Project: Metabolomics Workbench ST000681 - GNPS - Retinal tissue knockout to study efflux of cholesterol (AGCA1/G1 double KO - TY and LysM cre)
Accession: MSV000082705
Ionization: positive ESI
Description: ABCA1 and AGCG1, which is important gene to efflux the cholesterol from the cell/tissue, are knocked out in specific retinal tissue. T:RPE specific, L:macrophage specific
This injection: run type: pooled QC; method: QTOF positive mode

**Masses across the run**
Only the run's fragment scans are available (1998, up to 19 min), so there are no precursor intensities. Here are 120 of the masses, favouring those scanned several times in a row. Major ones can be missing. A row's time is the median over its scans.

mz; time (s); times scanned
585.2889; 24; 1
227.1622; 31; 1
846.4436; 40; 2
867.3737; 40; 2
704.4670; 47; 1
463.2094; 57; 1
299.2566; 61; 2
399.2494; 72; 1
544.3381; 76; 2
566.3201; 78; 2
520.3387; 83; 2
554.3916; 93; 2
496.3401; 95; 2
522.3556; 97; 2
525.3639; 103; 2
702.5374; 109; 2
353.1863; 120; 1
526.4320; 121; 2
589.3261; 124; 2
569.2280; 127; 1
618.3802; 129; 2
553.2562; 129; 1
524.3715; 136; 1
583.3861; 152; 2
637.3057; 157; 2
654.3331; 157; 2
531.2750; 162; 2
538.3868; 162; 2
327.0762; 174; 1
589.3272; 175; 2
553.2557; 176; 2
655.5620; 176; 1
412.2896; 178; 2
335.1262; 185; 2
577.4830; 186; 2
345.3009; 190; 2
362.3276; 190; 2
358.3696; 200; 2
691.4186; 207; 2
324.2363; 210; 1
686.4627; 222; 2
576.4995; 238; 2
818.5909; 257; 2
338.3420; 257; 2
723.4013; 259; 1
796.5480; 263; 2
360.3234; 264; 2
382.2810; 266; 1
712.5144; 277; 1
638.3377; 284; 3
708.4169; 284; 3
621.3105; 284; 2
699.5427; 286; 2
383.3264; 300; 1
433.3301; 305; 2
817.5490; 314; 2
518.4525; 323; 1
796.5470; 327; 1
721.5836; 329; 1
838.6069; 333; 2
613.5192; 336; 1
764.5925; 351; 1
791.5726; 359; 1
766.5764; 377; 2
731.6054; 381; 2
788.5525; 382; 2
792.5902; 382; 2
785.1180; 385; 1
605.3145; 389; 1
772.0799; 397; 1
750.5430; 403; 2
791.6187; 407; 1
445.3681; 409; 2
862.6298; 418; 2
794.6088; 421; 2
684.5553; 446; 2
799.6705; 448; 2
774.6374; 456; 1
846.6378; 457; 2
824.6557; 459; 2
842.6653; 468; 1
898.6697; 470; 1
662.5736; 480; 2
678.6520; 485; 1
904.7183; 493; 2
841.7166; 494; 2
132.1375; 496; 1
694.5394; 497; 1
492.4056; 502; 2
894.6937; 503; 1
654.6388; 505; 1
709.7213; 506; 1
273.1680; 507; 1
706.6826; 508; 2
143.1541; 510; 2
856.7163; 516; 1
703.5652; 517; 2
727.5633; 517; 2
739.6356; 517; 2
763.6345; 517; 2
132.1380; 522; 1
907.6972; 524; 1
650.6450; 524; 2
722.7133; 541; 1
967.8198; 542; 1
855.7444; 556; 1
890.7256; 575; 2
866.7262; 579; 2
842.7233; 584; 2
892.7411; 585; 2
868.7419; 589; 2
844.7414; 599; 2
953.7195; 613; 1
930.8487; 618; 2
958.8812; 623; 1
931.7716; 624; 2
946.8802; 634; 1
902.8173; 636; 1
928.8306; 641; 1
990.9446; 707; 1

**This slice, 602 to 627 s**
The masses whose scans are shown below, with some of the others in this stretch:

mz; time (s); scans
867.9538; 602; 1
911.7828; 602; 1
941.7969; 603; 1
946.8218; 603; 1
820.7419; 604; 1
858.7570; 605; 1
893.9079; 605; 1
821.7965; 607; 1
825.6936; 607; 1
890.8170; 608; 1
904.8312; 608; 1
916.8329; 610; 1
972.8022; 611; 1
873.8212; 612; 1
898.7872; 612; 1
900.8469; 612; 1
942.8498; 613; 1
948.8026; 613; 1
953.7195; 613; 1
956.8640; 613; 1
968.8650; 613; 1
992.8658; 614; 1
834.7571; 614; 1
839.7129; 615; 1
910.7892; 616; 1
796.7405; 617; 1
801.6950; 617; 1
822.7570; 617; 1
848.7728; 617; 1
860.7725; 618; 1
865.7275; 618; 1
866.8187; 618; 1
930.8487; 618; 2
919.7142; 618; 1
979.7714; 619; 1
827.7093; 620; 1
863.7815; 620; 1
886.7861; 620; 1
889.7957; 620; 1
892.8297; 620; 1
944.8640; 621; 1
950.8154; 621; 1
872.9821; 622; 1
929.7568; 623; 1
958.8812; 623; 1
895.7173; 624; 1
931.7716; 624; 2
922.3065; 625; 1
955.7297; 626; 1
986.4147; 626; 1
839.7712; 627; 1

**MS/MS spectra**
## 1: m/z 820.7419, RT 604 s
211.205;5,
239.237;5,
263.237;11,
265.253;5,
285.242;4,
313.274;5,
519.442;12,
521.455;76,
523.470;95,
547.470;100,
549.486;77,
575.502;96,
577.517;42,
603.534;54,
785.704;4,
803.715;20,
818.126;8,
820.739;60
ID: triacylglycerol; TG 48:2; C51H94O6; [M+NH4]+.
Peaks:
  820.739: C51H98NO6+ (precursor)
  803.715: C51H95O6+ loss of NH3
  785.704: C51H93O5+ loss of H2O + NH3
  603.534: C39H71O4+
  577.517: C37H69O4+
  575.502: C37H67O4+
  549.486: C35H65O4+
  547.470: C35H63O4+
  523.470: C33H63O4+
  521.455: C33H61O4+
  519.442: C33H59O4+
  313.274: C19H37O3+
  285.242: C17H33O3+
  265.253: C18H33O+
  263.237: C18H31O+
  239.237: C16H31O+
  211.205: C14H27O+

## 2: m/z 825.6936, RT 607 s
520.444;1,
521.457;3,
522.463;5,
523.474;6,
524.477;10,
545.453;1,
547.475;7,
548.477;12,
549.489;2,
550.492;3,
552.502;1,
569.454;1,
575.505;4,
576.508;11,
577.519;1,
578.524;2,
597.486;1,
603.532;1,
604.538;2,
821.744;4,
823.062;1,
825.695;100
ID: Comes out with scan 1, and together they fit one molecule, C51H94O6, as [M+NH4]+ there and [M+Na]+ here. So this ion is probably C51H94NaO6+.
Peaks:
  825.695: C51H94NaO6+ (precursor)
  597.486: C37H66NaO4+
  575.505: C37H67O4+
  569.454: C35H62NaO4+
  549.489: C35H65O4+
  547.475: C35H63O4+
  523.474: C33H63O4+

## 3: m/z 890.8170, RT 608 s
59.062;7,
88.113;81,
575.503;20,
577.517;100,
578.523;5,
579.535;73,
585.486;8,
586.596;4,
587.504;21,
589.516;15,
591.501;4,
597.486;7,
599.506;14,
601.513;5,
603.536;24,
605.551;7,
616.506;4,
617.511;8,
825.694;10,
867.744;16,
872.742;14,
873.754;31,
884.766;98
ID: Ion formula C56H108NO6+; adduct and structure open. A better scan would help confirm this. (p = 0.93).
Peaks:
  605.551: C39H73O4+
  603.536: C39H71O4+
  591.501: C37H67O5+
  589.516: C38H69O4+
  579.535: C37H71O4+
  577.517: C37H69O4+
  575.503: C37H67O4+

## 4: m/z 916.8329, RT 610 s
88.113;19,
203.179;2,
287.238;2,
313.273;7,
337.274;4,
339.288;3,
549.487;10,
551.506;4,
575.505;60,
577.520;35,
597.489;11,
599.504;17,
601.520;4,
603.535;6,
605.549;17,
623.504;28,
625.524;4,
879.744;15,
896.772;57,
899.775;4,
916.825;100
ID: Best ion formula, uncertain: C58H110NO6+. (p = 0.82).
Peaks:
  916.825: C58H110NO6+ (precursor)
  605.549: C39H73O4+
  603.535: C39H71O4+
  601.520: C39H69O4+
  577.520: C37H69O4+
  575.505: C37H67O4+
  551.506: C35H67O4+
  549.487: C35H65O4+
  339.288: C21H39O3+
  337.274: C21H37O3+
  313.273: C19H37O3+
  287.238: C20H31O+
  203.179: C15H23+

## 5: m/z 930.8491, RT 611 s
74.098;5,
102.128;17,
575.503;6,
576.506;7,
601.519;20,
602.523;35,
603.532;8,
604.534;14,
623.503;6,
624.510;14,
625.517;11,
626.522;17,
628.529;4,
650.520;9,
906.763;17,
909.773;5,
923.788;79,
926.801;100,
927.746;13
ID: Best ion formula, uncertain: C59H112NO6+.

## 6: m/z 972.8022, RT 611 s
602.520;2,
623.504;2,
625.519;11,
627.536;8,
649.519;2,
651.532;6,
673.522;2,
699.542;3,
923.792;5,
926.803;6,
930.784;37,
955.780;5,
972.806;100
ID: Ion formula C63H106NO6+; adduct and structure open. (p = 0.96). Likely class: Glycerolipids.
Peaks:
  972.806: C63H106NO6+ (precursor)
  955.780: C63H103O6+ loss of NH3
  930.784: C61H104NO5+ loss of C2H2O
  673.522: C45H69O4+
  651.532: C43H71O4+
  649.519: C43H69O4+
  625.519: C41H69O4+
  623.504: C41H67O4+

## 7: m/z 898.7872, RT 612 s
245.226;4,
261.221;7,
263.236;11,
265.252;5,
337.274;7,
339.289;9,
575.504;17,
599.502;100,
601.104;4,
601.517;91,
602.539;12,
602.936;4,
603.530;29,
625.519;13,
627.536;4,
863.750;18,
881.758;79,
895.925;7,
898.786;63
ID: Lipid: TG 54:5 (C57H100O6, [M+NH4]+). Only the total of carbons and double bonds is known.
Peaks:
  898.786: C57H104NO6+ (precursor)
  881.758: C57H101O6+ loss of NH3
  863.750: C57H99O5+ loss of H2O + NH3
  627.536: C41H71O4+
  625.519: C41H69O4+
  603.530: C39H71O4+
  601.517: C39H69O4+
  599.502: C39H67O4+
  575.504: C37H67O4+
  339.289: C21H39O3+
  337.274: C21H37O3+
  265.252: C18H33O+
  263.236: C18H31O+
  261.221: C18H29O+
  245.226: C18H29+

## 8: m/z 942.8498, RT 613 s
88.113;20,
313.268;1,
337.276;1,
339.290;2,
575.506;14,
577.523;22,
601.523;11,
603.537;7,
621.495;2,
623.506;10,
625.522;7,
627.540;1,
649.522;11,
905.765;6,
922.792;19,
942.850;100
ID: Ion formula C60H112NO6+; adduct and structure open. (p = 0.94).
Peaks:
  942.850: C60H112NO6+ (precursor)
  649.522: C39H71NO6+•
  623.506: C37H69NO6+•
  603.537: C39H71O4+
  575.506: C37H67O4+
  339.290: C21H39O3+

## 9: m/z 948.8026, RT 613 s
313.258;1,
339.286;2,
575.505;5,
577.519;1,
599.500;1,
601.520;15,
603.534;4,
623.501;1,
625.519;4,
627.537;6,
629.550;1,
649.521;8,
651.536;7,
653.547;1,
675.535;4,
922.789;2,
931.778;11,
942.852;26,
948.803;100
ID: Ion formula C61H106NO6+; adduct and structure open. (p = 1.00).
Peaks:
  948.803: C61H106NO6+ (precursor)
  931.778: C61H103O6+ loss of NH3
  922.789: C59H104NO6+ loss of C2H2
  675.535: C45H71O4+
  653.547: C43H73O4+
  651.536: C43H71O4+
  649.521: C43H69O4+
  629.550: C41H73O4+
  625.519: C41H69O4+
  623.501: C41H67O4+
  603.534: C39H71O4+
  601.520: C39H69O4+
  599.500: C39H67O4+
  577.519: C37H69O4+
  575.505: C37H67O4+
  339.286: C21H39O3+

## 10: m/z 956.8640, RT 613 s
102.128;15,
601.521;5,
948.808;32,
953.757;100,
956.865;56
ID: Best ion formula, uncertain: C61H114NO6+. Much of the strong signal is not assigned to this ion.

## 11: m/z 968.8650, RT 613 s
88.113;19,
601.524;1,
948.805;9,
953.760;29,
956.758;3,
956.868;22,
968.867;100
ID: Best ion formula, uncertain: C62H114NO6+. A better scan would help confirm this.

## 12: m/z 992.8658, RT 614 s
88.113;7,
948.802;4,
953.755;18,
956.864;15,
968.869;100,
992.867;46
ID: Best ion formula, uncertain: C64H114NO6+. A better scan would help confirm this.

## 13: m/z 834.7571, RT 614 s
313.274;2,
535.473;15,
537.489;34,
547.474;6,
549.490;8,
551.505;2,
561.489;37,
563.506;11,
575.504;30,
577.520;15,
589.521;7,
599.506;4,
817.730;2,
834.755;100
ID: Lipid: TG 49:2 (C52H96O6, [M+NH4]+).
Peaks:
  834.755: C52H100NO6+ (precursor)
  817.730: C52H97O6+ loss of NH3
  589.521: C38H69O4+
  577.520: C37H69O4+
  575.504: C37H67O4+
  563.506: C36H67O4+
  561.489: C36H65O4+
  551.505: C35H67O4+
  549.490: C35H65O4+
  547.474: C35H63O4+
  537.489: C34H65O4+
  535.473: C34H63O4+
  313.274: C19H37O3+

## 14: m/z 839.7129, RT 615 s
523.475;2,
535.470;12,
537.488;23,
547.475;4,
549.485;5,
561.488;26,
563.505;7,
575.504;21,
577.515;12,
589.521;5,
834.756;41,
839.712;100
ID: Elutes with scan 13, and the two masses fit one molecule, C52H96O6, as [M+NH4]+ there and [M+Na]+ here. That would make the ion C52H96NaO6+.
Peaks:
  839.712: C52H96NaO6+ (precursor)
  589.521: C38H69O4+
  563.505: C36H67O4+
  547.475: C35H63O4+
  523.475: C33H63O4+

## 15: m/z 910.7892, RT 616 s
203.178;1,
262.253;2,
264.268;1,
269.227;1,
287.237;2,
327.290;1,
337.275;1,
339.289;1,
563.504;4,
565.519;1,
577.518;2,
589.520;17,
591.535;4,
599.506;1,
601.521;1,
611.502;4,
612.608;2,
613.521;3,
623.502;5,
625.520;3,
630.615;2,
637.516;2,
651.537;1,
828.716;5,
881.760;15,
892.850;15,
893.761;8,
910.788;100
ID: Ion formula C58H104NO6+; adduct and structure open. (p = 0.99). Likely class: Glycerolipids.
Peaks:
  910.788: C58H104NO6+ (precursor)
  893.761: C58H101O6+ loss of NH3
  881.760: C57H101O6+ loss of CH3N
  828.716: C56H94NO3+
  651.537: C43H71O4+
  637.516: C42H69O4+
  630.615: C42H80NO2+
  625.520: C41H69O4+
  623.502: C41H67O4+
  613.521: C40H69O4+
  612.608: C42H78NO+
  611.502: C40H67O4+
  601.521: C39H69O4+
  599.506: C39H67O4+
  591.535: C38H71O4+
  589.520: C38H69O4+
  577.518: C37H69O4+
  565.519: C36H69O4+
  563.504: C36H67O4+
  339.289: C21H39O3+
  337.275: C21H37O3+
  327.290: C20H39O3+
  287.237: C20H31O+
  269.227: C20H29+
  264.268: C18H34N+
  262.253: C18H32N+
  203.178: C15H23+

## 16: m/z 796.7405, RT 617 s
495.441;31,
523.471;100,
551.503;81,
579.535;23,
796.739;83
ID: Lipid: TG 46:0 (C49H94O6, [M+NH4]+).
Peaks:
  796.739: C49H98NO6+ (precursor)
  579.535: C37H71O4+
  551.503: C35H67O4+
  523.471: C33H63O4+
  495.441: C31H59O4+

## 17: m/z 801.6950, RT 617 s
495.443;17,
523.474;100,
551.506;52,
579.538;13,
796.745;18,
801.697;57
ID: Appears at about the same time as scan 16, and together they fit one molecule, C49H94O6, as [M+NH4]+ there and [M+Na]+ here. So this ion is probably C49H94NaO6+.
Peaks:
  801.697: C49H94NaO6+ (precursor)
  579.538: C37H71O4+
  551.506: C35H67O4+
  523.474: C33H63O4+
  495.443: C31H59O4+

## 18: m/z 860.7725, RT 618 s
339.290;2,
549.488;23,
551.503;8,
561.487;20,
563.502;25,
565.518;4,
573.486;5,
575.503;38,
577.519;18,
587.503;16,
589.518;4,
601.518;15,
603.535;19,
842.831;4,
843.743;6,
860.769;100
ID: Level 3: TG 51:3 | C54H98O6 | [M+NH4]+.
Peaks:
  860.769: C54H102NO6+ (precursor)
  843.743: C54H99O6+ loss of NH3
  603.535: C39H71O4+
  601.518: C39H69O4+
  589.518: C38H69O4+
  587.503: C38H67O4+
  577.519: C37H69O4+
  575.503: C37H67O4+
  573.486: C37H65O4+
  565.518: C36H69O4+
  563.502: C36H67O4+
  561.487: C36H65O4+
  551.503: C35H67O4+
  549.488: C35H65O4+
  339.290: C21H39O3+

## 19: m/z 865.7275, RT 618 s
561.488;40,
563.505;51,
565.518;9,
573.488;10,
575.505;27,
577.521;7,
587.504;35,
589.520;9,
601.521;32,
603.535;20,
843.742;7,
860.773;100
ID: Elutes with scan 18, and the two masses fit one molecule, C54H98O6, as [M+NH4]+ there and [M+Na]+ here. The ion is then C54H98NaO6+.
Peaks:
  601.521: C39H69O4+
  577.521: C37H69O4+
  575.505: C37H67O4+
  563.505: C36H67O4+

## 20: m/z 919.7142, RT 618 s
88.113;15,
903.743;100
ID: Best ion formula, uncertain: C57H100KO6+. This ion alone may not settle the call. Much of the strong signal is not assigned to this ion.

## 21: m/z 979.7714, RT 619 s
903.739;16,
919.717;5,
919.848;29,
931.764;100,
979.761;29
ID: Best ion formula, uncertain: C63H104NaO6+. This ion alone may not settle the call.

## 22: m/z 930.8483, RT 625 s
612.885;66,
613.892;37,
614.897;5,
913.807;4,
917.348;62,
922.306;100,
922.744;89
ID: Best ion formula, uncertain: C59H112NO6+. Much of the strong signal is not assigned to this ion.

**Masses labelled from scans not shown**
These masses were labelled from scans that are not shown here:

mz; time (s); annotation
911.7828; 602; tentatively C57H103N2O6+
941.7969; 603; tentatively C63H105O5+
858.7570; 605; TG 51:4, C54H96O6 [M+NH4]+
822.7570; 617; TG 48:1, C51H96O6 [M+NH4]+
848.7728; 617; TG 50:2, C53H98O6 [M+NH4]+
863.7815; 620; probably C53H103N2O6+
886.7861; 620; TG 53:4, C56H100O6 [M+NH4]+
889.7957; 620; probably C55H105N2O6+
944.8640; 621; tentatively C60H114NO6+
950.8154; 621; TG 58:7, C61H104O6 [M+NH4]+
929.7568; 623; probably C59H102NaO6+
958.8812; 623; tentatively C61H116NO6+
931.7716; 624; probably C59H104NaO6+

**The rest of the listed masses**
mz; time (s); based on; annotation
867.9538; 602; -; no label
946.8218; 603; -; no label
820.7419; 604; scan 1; TG 48:2, C51H94O6 [M+NH4]+
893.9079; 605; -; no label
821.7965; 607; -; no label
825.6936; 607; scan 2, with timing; probably [M+Na]+ of the molecule that gives 820.7419 (TG 48:2)
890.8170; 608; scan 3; probably C56H108NO6+
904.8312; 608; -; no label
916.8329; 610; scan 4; tentatively C58H110NO6+
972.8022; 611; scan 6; C63H106NO6+
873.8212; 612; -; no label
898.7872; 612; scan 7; TG 54:5, C57H100O6 [M+NH4]+
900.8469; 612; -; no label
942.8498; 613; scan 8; C60H112NO6+
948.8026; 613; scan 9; C61H106NO6+
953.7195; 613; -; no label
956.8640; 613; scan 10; tentatively C61H114NO6+ (the spectrum may be mixed)
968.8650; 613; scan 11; tentatively C62H114NO6+
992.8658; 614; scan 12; tentatively C64H114NO6+
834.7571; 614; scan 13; TG 49:2, C52H96O6 [M+NH4]+
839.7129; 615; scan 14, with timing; probably [M+Na]+ of the molecule that gives 834.7571 (TG 49:2)
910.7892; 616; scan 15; C58H104NO6+
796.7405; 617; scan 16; TG 46:0, C49H94O6 [M+NH4]+
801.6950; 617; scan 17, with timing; probably [M+Na]+ of the molecule that gives 796.7405 (TG 46:0)
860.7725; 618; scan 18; TG 51:3, C54H98O6 [M+NH4]+
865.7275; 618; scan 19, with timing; probably [M+Na]+ of the molecule that gives 860.7725 (TG 51:3)
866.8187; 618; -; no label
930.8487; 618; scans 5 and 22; tentatively C59H112NO6+
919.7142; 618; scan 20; tentatively C57H100KO6+ (the spectrum may be mixed)
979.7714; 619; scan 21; tentatively C63H104NaO6+
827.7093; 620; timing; probably [M+Na]+ of the molecule that gives 822.7570 (TG 48:1)
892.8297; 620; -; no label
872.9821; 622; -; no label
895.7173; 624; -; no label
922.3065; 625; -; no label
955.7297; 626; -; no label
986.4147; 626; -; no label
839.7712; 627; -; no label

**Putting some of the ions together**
- At 604 s, 2 masses probably come from one molecule, TG 48:2 (C51H94O6): 820.7419 [M+NH4]+ and 825.6936 [M+Na]+.
- At 614 s, 2 masses probably come from one molecule, TG 49:2 (C52H96O6): 834.7571 [M+NH4]+ and 839.7129 [M+Na]+.
- At 617 s, 2 masses probably come from one molecule, TG 46:0 (C49H94O6): 796.7405 [M+NH4]+ and 801.6950 [M+Na]+.
- At 617 s, 2 masses probably come from one molecule, TG 48:1 (C51H96O6): 822.7570 [M+NH4]+ and 827.7093 [M+Na]+.
- At 618 s, 2 masses probably come from one molecule, TG 51:3 (C54H98O6): 860.7725 [M+NH4]+ and 865.7275 [M+Na]+.